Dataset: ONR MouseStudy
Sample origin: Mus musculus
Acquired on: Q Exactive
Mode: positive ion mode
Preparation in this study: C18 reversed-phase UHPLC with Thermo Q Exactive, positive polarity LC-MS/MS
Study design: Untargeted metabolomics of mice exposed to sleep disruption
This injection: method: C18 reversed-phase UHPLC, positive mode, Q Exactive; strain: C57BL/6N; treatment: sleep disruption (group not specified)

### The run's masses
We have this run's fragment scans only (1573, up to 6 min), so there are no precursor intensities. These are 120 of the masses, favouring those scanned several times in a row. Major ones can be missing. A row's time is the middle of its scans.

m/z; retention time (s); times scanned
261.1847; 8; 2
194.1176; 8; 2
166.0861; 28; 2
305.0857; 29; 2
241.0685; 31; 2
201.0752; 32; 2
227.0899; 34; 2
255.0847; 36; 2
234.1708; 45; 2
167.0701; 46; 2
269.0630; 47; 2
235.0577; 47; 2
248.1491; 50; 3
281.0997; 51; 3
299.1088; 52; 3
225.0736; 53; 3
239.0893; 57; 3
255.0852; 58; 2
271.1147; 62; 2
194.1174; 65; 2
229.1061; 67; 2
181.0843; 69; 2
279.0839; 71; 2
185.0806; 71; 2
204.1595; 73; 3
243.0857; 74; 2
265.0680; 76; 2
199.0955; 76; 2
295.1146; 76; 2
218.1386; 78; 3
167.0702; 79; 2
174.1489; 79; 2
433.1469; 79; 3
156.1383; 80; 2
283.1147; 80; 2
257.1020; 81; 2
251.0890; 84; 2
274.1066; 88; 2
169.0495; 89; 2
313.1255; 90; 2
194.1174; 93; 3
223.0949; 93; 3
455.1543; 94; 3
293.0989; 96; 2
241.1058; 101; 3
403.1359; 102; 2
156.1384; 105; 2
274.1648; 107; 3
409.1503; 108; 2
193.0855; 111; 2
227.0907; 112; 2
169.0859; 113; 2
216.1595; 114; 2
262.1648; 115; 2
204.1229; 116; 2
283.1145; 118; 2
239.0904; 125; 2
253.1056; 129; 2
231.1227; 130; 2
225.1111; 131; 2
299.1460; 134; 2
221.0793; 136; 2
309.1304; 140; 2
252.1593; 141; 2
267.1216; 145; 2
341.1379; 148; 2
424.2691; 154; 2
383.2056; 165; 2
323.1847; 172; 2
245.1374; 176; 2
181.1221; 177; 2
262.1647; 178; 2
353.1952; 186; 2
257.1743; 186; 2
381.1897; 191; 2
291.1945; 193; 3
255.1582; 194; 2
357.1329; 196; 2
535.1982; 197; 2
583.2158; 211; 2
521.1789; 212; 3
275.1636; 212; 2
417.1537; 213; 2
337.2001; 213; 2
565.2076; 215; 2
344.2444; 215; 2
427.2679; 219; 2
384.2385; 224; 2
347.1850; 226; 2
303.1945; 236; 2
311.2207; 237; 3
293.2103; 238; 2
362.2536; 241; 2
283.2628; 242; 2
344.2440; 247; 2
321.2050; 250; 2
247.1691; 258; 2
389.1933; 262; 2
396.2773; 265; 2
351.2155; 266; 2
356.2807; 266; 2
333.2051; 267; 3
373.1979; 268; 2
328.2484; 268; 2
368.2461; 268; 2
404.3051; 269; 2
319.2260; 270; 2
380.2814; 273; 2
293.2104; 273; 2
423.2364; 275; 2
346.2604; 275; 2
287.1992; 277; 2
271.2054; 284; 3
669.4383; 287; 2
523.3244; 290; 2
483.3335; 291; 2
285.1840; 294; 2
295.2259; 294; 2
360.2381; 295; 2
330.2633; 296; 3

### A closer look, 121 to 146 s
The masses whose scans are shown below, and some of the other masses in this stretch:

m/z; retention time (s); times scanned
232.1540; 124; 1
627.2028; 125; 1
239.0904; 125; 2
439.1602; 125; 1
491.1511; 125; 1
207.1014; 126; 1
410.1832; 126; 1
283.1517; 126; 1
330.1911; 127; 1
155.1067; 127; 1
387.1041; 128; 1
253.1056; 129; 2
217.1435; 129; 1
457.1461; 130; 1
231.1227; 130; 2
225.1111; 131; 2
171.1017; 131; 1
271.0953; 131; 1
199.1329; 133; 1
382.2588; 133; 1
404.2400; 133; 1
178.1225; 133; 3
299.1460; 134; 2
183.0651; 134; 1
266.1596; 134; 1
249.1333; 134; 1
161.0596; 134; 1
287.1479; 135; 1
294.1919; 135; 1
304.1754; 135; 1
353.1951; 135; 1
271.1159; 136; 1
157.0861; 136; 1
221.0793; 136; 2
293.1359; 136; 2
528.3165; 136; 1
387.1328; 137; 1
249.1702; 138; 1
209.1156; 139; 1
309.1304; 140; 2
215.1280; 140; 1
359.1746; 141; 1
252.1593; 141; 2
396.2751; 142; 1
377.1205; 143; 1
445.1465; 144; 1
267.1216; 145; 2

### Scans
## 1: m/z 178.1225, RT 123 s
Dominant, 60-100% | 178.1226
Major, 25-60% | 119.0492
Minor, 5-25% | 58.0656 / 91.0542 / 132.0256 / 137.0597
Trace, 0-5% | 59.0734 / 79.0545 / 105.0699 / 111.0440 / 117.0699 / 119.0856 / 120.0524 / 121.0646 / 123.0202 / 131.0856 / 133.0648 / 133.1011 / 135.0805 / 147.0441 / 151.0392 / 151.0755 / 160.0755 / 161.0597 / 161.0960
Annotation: Composition C11H16NO+; not identified further. Estimated probability 1.00.
Possible structures for C11H16NO [M]+ (probability):
- (2-formylphenyl)methyl-trimethylazanium, C[N+](C)(C)Cc1ccccc1C=O (16%)
- trimethyl(phenacyl)azanium, C[N+](C)(C)CC(=O)c1ccccc1 (9%)
- (3-formylphenyl)methyl-trimethylazanium, C[N+](C)(C)Cc1cccc(C=O)c1 (6%)
- not listed (69%)
Fragment ions:
- 178.1226 precursor
- 161.0960 C11H13O+ (NH3 lost)
- 133.0648 C9H9O+ (C2H7N lost)
- 131.0856 C10H11+ (CH5NO lost)
- 119.0856 C9H11+ (C2H5NO lost)
- 119.0492 C8H7O+ (C3H9N lost)
- 117.0699 C9H9+ (C2H7NO lost)
- 105.0699 C8H9+ (C3H7NO lost)
- 91.0542 C7H7+ (C4H9NO lost)
- 58.0656 C3H8N+

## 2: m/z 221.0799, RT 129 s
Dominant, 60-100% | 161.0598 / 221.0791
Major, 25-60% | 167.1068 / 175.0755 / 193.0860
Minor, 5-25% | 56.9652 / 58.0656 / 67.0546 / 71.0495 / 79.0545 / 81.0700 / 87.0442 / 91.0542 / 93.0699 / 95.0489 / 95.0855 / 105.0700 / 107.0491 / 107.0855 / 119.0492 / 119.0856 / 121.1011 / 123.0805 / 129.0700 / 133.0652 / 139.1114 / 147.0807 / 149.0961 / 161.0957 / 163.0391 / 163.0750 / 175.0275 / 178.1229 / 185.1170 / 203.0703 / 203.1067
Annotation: Composition C12H13O4+; not identified further. Estimated probability 0.99.
Fragment ions:
- 221.0791 precursor
- 203.0703 C12H11O3+ (H2O lost)
- 193.0860 C11H13O3+ (CO lost)
- 175.0755 C11H11O2+ (CH2O2 lost)
- 163.0750 C10H11O2+ (C2H2O2 lost)
- 163.0391 C9H7O3+ (C3H6O lost)
- 161.0598 C10H9O2+ (C2H4O2 lost)
- 149.0961 C10H13O+ (C2O3 lost)
- 147.0807 C10H11O+ (C2H2O3 lost)
- 133.0652 C9H9O+ (C3H4O3 lost)
- 129.0700 C10H9+ (C2H4O4 lost)
- 123.0805 C8H11O+ (C4H2O3 lost)
- 119.0856 C9H11+
- 119.0492 C8H7O+
- 107.0855 C8H11+
- 107.0491 C7H7O+
- 105.0700 C8H9+
- 95.0489 C6H7O+
- 93.0699 C7H9+
- 91.0542 C7H7+
- 87.0442 C4H7O2+
- 81.0700 C6H9+
- 79.0545 C6H7+
- 71.0495 C4H7O+
- 67.0546 C5H7+

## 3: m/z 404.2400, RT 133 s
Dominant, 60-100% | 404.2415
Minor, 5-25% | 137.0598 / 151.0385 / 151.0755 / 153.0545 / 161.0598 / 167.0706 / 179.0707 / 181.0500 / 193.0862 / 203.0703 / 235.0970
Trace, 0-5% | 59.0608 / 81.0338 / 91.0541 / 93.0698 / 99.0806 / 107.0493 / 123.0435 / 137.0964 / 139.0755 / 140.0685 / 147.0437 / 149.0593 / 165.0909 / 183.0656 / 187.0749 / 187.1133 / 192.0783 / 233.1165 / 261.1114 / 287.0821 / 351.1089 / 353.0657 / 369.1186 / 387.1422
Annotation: Ion C21H35NNaO5+, likely [M+Na]+ of C21H35NO5; structure open. This ion alone may not settle the call. Estimated probability 0.92.
Fragment ions:
- 404.2415 precursor
- 261.1114 C13H18NaO4+
- 235.0970 C13H15O4+
- 203.0703 C12H11O3+
- 193.0862 C11H13O3+
- 187.0749 C12H11O2+
- 183.0656 C9H11O4+
- 181.0500 C9H9O4+
- 179.0707 C10H11O3+
- 167.0706 C9H11O3+
- 165.0909 C10H13O2+
- 161.0598 C10H9O2+
- 153.0545 C8H9O3+
- 151.0755 C9H11O2+
- 151.0385 C8H7O3+
- 149.0593 C9H9O2+
- 147.0437 C9H7O2+
- 140.0685 C5H11NNaO2+
- 139.0755 C8H11O2+
- 137.0964 C9H13O+
- 137.0598 C8H9O2+
- 123.0435 C7H7O2+
- 107.0493 C7H7O+
- 99.0806 C6H11O+
- 93.0698 C7H9+
- 91.0541 C7H7+
- 81.0338 C5H5O+

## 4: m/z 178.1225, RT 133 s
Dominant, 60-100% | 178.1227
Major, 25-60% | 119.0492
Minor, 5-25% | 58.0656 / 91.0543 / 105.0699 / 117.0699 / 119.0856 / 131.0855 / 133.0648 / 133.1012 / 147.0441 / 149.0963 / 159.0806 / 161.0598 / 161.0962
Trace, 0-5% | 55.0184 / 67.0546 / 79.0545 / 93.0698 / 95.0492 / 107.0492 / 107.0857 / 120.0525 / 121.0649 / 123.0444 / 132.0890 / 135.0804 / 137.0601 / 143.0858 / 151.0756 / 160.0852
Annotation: Composition C11H16NO+; not identified further. Estimated probability 1.00.
Possible structures for C11H16NO [M]+ (probability):
- (2-formylphenyl)methyl-trimethylazanium, C[N+](C)(C)Cc1ccccc1C=O (16%)
- trimethyl(phenacyl)azanium, C[N+](C)(C)CC(=O)c1ccccc1 (9%)
- (3-formylphenyl)methyl-trimethylazanium, C[N+](C)(C)Cc1cccc(C=O)c1 (6%)
- not listed (69%)
Fragment ions:
- 178.1227 precursor
- 161.0962 C11H13O+ (NH3 lost)
- 149.0963 C10H13O+ (CH3N lost)
- 143.0858 C11H11+ (H2O + NH3 lost)
- 133.0648 C9H9O+ (C2H7N lost)
- 131.0855 C10H11+ (CH5NO lost)
- 119.0856 C9H11+ (C2H5NO lost)
- 119.0492 C8H7O+ (C3H9N lost)
- 117.0699 C9H9+ (C2H7NO lost)
- 105.0699 C8H9+ (C3H7NO lost)
- 95.0492 C6H7O+ (C5H9N lost)
- 93.0698 C7H9+ (C4H7NO lost)
- 91.0543 C7H7+ (C4H9NO lost)
- 79.0545 C6H7+ (C5H9NO lost)
- 67.0546 C5H7+
- 58.0656 C3H8N+
- 55.0184 C3H3O+

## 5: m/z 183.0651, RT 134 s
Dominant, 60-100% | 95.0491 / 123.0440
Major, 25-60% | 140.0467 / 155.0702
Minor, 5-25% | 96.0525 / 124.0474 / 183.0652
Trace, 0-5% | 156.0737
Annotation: Syringaldehyde, C9H10O4, [M+H]+, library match (level 2). SMILES COc1cc(C=O)cc(OC)c1O.
Fragment ions:
- 183.0652 precursor
- 155.0702 C8H11O3+ (CO lost)
- 123.0440 C7H7O2+ (C2H4O2 lost)
- 95.0491 C6H7O+ (C3H4O3 lost)

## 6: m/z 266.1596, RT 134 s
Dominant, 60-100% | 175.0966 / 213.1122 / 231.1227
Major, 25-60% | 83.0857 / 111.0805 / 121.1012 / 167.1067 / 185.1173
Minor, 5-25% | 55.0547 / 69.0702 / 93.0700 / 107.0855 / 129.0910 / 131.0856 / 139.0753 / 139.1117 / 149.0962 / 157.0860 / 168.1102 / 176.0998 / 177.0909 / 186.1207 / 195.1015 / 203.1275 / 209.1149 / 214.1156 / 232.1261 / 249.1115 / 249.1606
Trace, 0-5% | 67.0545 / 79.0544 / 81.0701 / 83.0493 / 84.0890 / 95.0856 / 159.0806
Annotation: Tentatively the lipid MG 8:1;O2 (C11H20O6, [M+NH4]+). Estimated probability 0.78.
Fragment ions:
- 231.1227 C11H19O5+ (H2O + NH3 lost)
- 213.1122 C11H17O4+ (2 H2O + NH3 lost)
- 203.1275 C10H19O4+ (CH5NO2 lost)
- 195.1015 C11H15O3+
- 185.1173 C10H17O3+
- 177.0909 C11H13O2+
- 175.0966 C8H15O4+ (C3H9NO2 lost)
- 167.1067 C10H15O2+
- 157.0860 C8H13O3+
- 149.0962 C10H13O+
- 139.1117 C9H15O+
- 139.0753 C8H11O2+
- 131.0856 C10H11+
- 129.0910 C7H13O2+
- 111.0805 C7H11O+
- 107.0855 C8H11+
- 93.0700 C7H9+
- 83.0857 C6H11+
- 69.0702 C5H9+
- 55.0547 C4H7+

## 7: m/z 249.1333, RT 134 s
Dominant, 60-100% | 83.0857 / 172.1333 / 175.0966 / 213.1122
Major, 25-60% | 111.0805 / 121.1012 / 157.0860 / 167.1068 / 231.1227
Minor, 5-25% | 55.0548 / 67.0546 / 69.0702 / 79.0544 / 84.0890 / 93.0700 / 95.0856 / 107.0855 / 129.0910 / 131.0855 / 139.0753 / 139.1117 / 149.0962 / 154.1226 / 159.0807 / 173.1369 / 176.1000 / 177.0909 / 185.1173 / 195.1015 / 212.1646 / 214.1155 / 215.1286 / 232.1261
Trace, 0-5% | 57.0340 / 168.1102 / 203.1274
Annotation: Appears at about the same time as scan 6, and the two masses fit one molecule, C11H20O6, as [M+NH4]+ there and [M+H]+ here. Tentatively the lipid MG 8:1;O2 (C11H20O6, [M+H]+). Estimated probability 0.55.
Fragment ions:
- 231.1227 C11H19O5+ (H2O lost)
- 213.1122 C11H17O4+ (2 H2O lost)
- 203.1274 C10H19O4+ (CH2O2 lost)
- 195.1015 C11H15O3+ (3 H2O lost)
- 185.1173 C10H17O3+ (CH2O2 + H2O lost)
- 177.0909 C11H13O2+
- 175.0966 C8H15O4+ (C3H6O2 lost)
- 167.1068 C10H15O2+
- 159.0807 C11H11O+
- 157.0860 C8H13O3+ (C3H8O3 lost)
- 149.0962 C10H13O+
- 139.1117 C9H15O+
- 139.0753 C8H11O2+
- 131.0855 C10H11+
- 129.0910 C7H13O2+
- 111.0805 C7H11O+
- 107.0855 C8H11+
- 95.0856 C7H11+
- 93.0700 C7H9+
- 83.0857 C6H11+
- 79.0544 C6H7+
- 69.0702 C5H9+
- 67.0546 C5H7+
- 57.0340 C3H5O+
- 55.0548 C4H7+

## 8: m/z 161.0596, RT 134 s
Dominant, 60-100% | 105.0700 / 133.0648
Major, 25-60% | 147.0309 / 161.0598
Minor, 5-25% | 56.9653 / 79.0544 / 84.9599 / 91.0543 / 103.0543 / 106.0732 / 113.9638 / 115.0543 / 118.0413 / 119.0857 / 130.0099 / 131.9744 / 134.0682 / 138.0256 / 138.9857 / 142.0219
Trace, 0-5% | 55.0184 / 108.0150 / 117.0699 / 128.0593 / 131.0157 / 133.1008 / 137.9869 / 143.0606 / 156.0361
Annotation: Composition C10H9O2+; not identified further. Estimated probability 1.00.
Fragment ions:
- 161.0598 precursor
- 133.0648 C9H9O+ (CO lost)
- 115.0543 C9H7+ (CH2O2 lost)
- 105.0700 C8H9+ (C2O2 lost)
- 103.0543 C8H7+ (C2H2O2 lost)
- 91.0543 C7H7+ (C3H2O2 lost)
- 79.0544 C6H7+ (C4H2O2 lost)
- 55.0184 C3H3O+

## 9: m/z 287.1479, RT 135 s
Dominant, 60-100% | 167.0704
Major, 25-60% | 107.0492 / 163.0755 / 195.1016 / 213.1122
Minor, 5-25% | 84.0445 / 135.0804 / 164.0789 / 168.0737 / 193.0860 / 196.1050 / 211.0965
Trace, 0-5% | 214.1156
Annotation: Ion C14H23O6+, likely [M+H]+ of C14H22O6; structure open. Estimated probability 0.85.
Possible structures for C14H22O6 [M+H]+ (probability):
- COc1cc(CCCO)cc(OC)c1OC(CO)CO (14%)
- not listed (86%)
Fragment ions:
- 213.1122 C11H17O4+ (C3H6O2 lost)
- 211.0965 C11H15O4+ (C3H8O2 lost)
- 195.1016 C11H15O3+ (C3H8O3 lost)
- 193.0860 C11H13O3+
- 167.0704 C9H11O3+
- 135.0804 C9H11O+
- 107.0492 C7H7O+

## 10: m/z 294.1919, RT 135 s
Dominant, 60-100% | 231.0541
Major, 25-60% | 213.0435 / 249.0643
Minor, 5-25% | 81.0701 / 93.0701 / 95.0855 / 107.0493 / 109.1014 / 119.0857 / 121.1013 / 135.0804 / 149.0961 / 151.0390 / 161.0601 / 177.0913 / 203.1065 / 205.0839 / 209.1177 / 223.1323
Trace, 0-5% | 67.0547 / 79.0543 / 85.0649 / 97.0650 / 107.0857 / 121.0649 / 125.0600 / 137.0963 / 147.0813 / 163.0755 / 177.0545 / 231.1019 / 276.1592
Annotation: By mass alone: 119.0857 C9H11+, 95.0855 C7H11+, 93.0701 C7H9+, 81.0701 C6H9+. No formula scored well. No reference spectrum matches.

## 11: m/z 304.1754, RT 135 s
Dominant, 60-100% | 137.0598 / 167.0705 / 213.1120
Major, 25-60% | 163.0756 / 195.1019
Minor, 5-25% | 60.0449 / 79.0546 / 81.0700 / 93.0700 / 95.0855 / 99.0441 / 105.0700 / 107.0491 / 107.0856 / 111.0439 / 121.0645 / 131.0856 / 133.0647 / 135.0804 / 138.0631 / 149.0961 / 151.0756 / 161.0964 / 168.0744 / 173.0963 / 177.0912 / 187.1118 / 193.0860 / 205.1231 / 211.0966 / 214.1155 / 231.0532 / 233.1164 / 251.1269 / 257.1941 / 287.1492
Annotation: Elutes with scan 9, and together they fit one molecule, C14H22O6, as [M+H]+ there and [M+NH4]+ here. That would make the ion C14H26NO6+.
Fragment ions:
- 287.1492 C14H23O6+ (NH3 lost)
- 251.1269 C14H19O4+ (2 H2O + NH3 lost)
- 233.1164 C14H17O3+
- 213.1120 C11H17O4+ (C3H9NO2 lost)
- 211.0966 C11H15O4+
- 205.1231 C13H17O2+
- 195.1019 C11H15O3+
- 193.0860 C11H13O3+
- 187.1118 C13H15O+
- 177.0912 C11H13O2+
- 173.0963 C12H13O+
- 167.0705 C9H11O3+
- 163.0756 C10H11O2+
- 161.0964 C11H13O+
- 151.0756 C9H11O2+
- 149.0961 C10H13O+
- 137.0598 C8H9O2+
- 135.0804 C9H11O+
- 133.0647 C9H9O+
- 131.0856 C10H11+
- 121.0645 C8H9O+
- 111.0439 C6H7O2+
- 107.0856 C8H11+
- 107.0491 C7H7O+
- 105.0700 C8H9+
- 99.0441 C5H7O2+
- 95.0855 C7H11+
- 93.0700 C7H9+
- 81.0700 C6H9+
- 79.0546 C6H7+
- 60.0449 C2H6NO+

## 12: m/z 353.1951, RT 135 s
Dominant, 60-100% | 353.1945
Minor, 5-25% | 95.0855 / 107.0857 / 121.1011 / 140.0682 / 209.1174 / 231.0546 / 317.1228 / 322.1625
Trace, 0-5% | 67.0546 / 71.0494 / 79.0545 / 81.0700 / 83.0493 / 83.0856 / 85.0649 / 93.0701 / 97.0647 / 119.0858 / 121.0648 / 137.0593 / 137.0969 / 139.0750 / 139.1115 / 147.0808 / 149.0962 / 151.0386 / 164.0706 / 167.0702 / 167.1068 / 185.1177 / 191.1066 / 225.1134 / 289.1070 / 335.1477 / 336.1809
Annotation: By mass alone: 137.0969 C9H13O+, 119.0858 C9H11+, 107.0857 C8H11+, 95.0855 C7H11+, 93.0701 C7H9+, 83.0856 C6H11+, 81.0700 C6H9+, 79.0545 C6H7+, 67.0546 C5H7+. No formula scored well. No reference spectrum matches.

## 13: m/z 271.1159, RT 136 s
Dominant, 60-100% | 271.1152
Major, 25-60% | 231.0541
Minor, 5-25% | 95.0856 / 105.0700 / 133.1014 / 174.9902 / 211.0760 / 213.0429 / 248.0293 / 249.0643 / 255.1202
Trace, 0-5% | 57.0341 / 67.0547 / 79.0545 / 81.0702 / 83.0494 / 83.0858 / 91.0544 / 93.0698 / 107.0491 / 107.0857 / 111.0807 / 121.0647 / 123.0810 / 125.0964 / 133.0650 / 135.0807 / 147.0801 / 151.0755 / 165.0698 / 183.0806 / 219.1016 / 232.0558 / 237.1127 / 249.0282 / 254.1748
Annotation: Appears at about the same time as scan 6, and together they fit one molecule, C11H20O6, as [M+NH4]+ there and [M+Na]+ here. That would make the ion C11H20NaO6+.

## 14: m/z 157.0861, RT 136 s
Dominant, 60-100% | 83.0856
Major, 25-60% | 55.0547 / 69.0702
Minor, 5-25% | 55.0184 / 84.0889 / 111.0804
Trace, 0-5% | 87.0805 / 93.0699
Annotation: Composition C8H13O3+; not identified further. Estimated probability 1.00.
Fragment ions:
- 111.0804 C7H11O+ (CH2O2 lost)
- 93.0699 C7H9+ (CH2O2 + H2O lost)
- 87.0805 C5H11O+ (C3H2O2 lost)
- 83.0856 C6H11+ (C2H2O3 lost)
- 69.0702 C5H9+ (C3H4O3 lost)
- 55.0547 C4H7+
- 55.0184 C3H3O+

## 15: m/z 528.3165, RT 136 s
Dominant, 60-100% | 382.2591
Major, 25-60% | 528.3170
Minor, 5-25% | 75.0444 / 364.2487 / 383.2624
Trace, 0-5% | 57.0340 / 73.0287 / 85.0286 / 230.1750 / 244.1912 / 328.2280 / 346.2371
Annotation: Ion C27H46NO9+, likely [M+H]+ of C27H45NO9; structure open. Estimated probability 0.91.
Fragment ions:
- 528.3170 precursor
- 382.2591 C21H36NO5+
- 364.2487 C21H34NO4+
- 346.2371 C21H32NO3+
- 244.1912 C13H26NO3+
- 230.1750 C12H24NO3+
- 75.0444 C3H7O2+

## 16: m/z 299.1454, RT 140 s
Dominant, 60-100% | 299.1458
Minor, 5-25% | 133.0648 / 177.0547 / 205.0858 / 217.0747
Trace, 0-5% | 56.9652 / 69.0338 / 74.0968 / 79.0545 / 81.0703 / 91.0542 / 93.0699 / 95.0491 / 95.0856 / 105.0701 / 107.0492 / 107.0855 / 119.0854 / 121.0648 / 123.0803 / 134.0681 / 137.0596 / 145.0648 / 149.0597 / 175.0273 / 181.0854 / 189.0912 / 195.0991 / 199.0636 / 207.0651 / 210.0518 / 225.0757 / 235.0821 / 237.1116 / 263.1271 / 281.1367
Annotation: Tentative composition C13H24NaO6+. This ion alone may not settle the call. Estimated probability 0.53.
Fragment ions:
- 299.1458 precursor
- 281.1367 C13H22NaO5+ (H2O lost)
- 195.0991 C9H16NaO3+
- 189.0912 C12H13O2+
- 181.0854 C10H13O3+
- 149.0597 C9H9O2+
- 145.0648 C10H9O+
- 137.0596 C8H9O2+
- 133.0648 C9H9O+
- 123.0803 C8H11O+
- 121.0648 C8H9O+
- 119.0854 C9H11+
- 107.0855 C8H11+
- 107.0492 C7H7O+
- 105.0701 C8H9+
- 95.0856 C7H11+
- 95.0491 C6H7O+
- 93.0699 C7H9+
- 91.0542 C7H7+
- 81.0703 C6H9+
- 79.0545 C6H7+
- 69.0338 C4H5O+

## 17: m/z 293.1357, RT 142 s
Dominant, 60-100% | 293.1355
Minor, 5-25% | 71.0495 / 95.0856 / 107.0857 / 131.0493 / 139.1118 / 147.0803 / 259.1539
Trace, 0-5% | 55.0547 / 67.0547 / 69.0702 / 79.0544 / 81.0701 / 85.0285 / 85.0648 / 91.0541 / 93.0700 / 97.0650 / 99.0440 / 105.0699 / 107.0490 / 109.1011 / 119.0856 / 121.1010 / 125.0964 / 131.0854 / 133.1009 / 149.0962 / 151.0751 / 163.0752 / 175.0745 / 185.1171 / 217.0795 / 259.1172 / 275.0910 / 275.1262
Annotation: Tentative composition C14H22NaO5+. This ion alone may not settle the call. Estimated probability 0.84.
Fragment ions:
- 293.1355 precursor
- 275.1262 C14H20NaO4+ (H2O lost)
- 185.1171 C10H17O3+
- 175.0745 C11H11O2+
- 163.0752 C10H11O2+
- 151.0751 C9H11O2+
- 149.0962 C10H13O+
- 147.0803 C10H11O+
- 139.1118 C9H15O+
- 131.0854 C10H11+
- 131.0493 C9H7O+
- 125.0964 C8H13O+
- 119.0856 C9H11+
- 109.1011 C8H13+
- 107.0857 C8H11+
- 107.0490 C7H7O+
- 105.0699 C8H9+
- 99.0440 C5H7O2+
- 97.0650 C6H9O+
- 95.0856 C7H11+
- 93.0700 C7H9+
- 91.0541 C7H7+
- 85.0648 C5H9O+
- 85.0285 C4H5O2+
- 81.0701 C6H9+
- 79.0544 C6H7+
- 71.0495 C4H7O+
- 69.0702 C5H9+
- 67.0547 C5H7+
- 55.0547 C4H7+

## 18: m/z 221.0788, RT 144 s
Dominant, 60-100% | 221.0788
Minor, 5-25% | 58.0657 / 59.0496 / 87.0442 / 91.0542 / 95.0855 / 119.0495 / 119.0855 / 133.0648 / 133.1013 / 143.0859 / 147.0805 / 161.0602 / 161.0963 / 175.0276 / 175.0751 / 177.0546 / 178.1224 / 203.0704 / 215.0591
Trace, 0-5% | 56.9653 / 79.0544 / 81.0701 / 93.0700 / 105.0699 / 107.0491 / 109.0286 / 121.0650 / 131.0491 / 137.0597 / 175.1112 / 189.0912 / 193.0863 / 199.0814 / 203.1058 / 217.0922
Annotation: Ion C10H14NaO4+, likely [M+Na]+ of C10H14O4; structure open. This ion alone may not settle the call. Estimated probability 0.81.
Fragment ions:
- 221.0788 precursor
- 161.0602 C10H9O2+
- 147.0805 C10H11O+
- 137.0597 C8H9O2+ (C2H5NaO2 lost)
- 133.0648 C9H9O+
- 131.0491 C9H7O+
- 121.0650 C8H9O+
- 119.0855 C9H11+
- 119.0495 C8H7O+
- 109.0286 C6H5O2+
- 107.0491 C7H7O+
- 105.0699 C8H9+
- 95.0855 C7H11+
- 93.0700 C7H9+
- 91.0542 C7H7+
- 87.0442 C4H7O2+
- 81.0701 C6H9+
- 79.0544 C6H7+
- 59.0496 C3H7O+

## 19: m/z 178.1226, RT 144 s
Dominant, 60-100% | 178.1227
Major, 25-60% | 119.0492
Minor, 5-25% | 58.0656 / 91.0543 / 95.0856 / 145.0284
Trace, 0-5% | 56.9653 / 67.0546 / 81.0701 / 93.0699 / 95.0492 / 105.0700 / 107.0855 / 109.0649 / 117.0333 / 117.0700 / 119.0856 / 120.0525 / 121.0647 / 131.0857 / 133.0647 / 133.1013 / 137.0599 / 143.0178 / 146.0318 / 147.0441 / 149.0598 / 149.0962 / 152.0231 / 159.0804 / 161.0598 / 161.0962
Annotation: Composition C11H16NO+; not identified further. Estimated probability 1.00.
Possible structures for C11H16NO [M]+ (probability):
- (2-formylphenyl)methyl-trimethylazanium, C[N+](C)(C)Cc1ccccc1C=O (16%)
- trimethyl(phenacyl)azanium, C[N+](C)(C)CC(=O)c1ccccc1 (9%)
- (3-formylphenyl)methyl-trimethylazanium, C[N+](C)(C)Cc1cccc(C=O)c1 (6%)
- not listed (69%)
Fragment ions:
- 178.1227 precursor
- 161.0962 C11H13O+ (NH3 lost)
- 133.0647 C9H9O+ (C2H7N lost)
- 131.0857 C10H11+ (CH5NO lost)
- 119.0856 C9H11+ (C2H5NO lost)
- 119.0492 C8H7O+ (C3H9N lost)
- 105.0700 C8H9+ (C3H7NO lost)
- 95.0856 C7H11+ (C4H5NO lost)
- 93.0699 C7H9+ (C4H7NO lost)
- 91.0543 C7H7+ (C4H9NO lost)
- 81.0701 C6H9+ (C5H7NO lost)
- 67.0546 C5H7+
- 58.0656 C3H8N+

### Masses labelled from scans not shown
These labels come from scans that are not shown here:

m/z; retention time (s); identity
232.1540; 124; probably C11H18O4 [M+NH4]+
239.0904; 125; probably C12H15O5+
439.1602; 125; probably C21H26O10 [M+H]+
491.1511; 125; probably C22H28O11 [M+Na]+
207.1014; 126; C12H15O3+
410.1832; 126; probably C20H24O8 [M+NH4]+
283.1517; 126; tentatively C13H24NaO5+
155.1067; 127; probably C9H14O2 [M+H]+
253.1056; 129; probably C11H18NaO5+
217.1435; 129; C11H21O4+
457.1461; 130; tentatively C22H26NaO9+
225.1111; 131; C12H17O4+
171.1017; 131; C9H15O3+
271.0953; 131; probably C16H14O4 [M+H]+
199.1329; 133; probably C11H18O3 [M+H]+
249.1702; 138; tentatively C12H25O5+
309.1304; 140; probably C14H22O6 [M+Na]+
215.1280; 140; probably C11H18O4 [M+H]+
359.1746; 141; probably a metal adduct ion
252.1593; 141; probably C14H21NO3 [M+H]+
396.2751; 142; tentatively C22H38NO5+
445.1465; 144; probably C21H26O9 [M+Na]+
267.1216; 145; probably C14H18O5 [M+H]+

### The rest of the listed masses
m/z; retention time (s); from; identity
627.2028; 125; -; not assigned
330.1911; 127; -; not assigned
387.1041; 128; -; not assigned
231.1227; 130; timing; probably [M+H-H2O]+ of the molecule that gives 249.1333 (tentatively MG 8:1;O2)
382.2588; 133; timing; probably [M+H]+ of the molecule that gives 404.2400 (C21H35NO5)
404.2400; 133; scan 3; probably C21H35NO5 [M+Na]+
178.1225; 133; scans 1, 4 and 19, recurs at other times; C11H16NO+ (perhaps background, or a peak's tail)
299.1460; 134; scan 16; tentatively C13H24NaO6+
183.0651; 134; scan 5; putatively Syringaldehyde, C9H10O4 [M+H]+
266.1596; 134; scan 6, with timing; probably [M+NH4]+ of the molecule that gives 249.1333 (tentatively MG 8:1;O2)
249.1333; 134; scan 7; tentatively MG 8:1;O2, C11H20O6 [M+H]+
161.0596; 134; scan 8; C10H9O2+
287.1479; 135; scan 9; probably C14H22O6 [M+H]+
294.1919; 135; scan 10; not assigned
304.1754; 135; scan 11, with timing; probably [M+NH4]+ of the molecule that gives 287.1479 (C14H22O6)
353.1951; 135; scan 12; not assigned
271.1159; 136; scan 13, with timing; probably [M+Na]+ of the molecule that gives 249.1333 (tentatively MG 8:1;O2)
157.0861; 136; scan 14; C8H13O3+
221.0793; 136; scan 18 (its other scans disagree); probably C10H14O4 [M+Na]+
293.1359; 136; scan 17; tentatively C14H22NaO5+
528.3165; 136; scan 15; probably C27H45NO9 [M+H]+
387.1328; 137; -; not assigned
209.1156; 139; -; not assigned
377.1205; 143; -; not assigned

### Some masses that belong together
- At 133 s, 2 masses probably come from one molecule, C21H35NO5: 404.2400 [M+Na]+ and 382.2588 [M+H]+.
- At 134 s, 4 masses probably come from one molecule, tentatively MG 8:1;O2 (C11H20O6): 249.1333 [M+H]+, 271.1159 [M+Na]+, 266.1596 [M+NH4]+ and 231.1227 [M+H-H2O]+.
- At 135 s, 2 masses probably come from one molecule, C14H22O6: 287.1479 [M+H]+ and 304.1754 [M+NH4]+.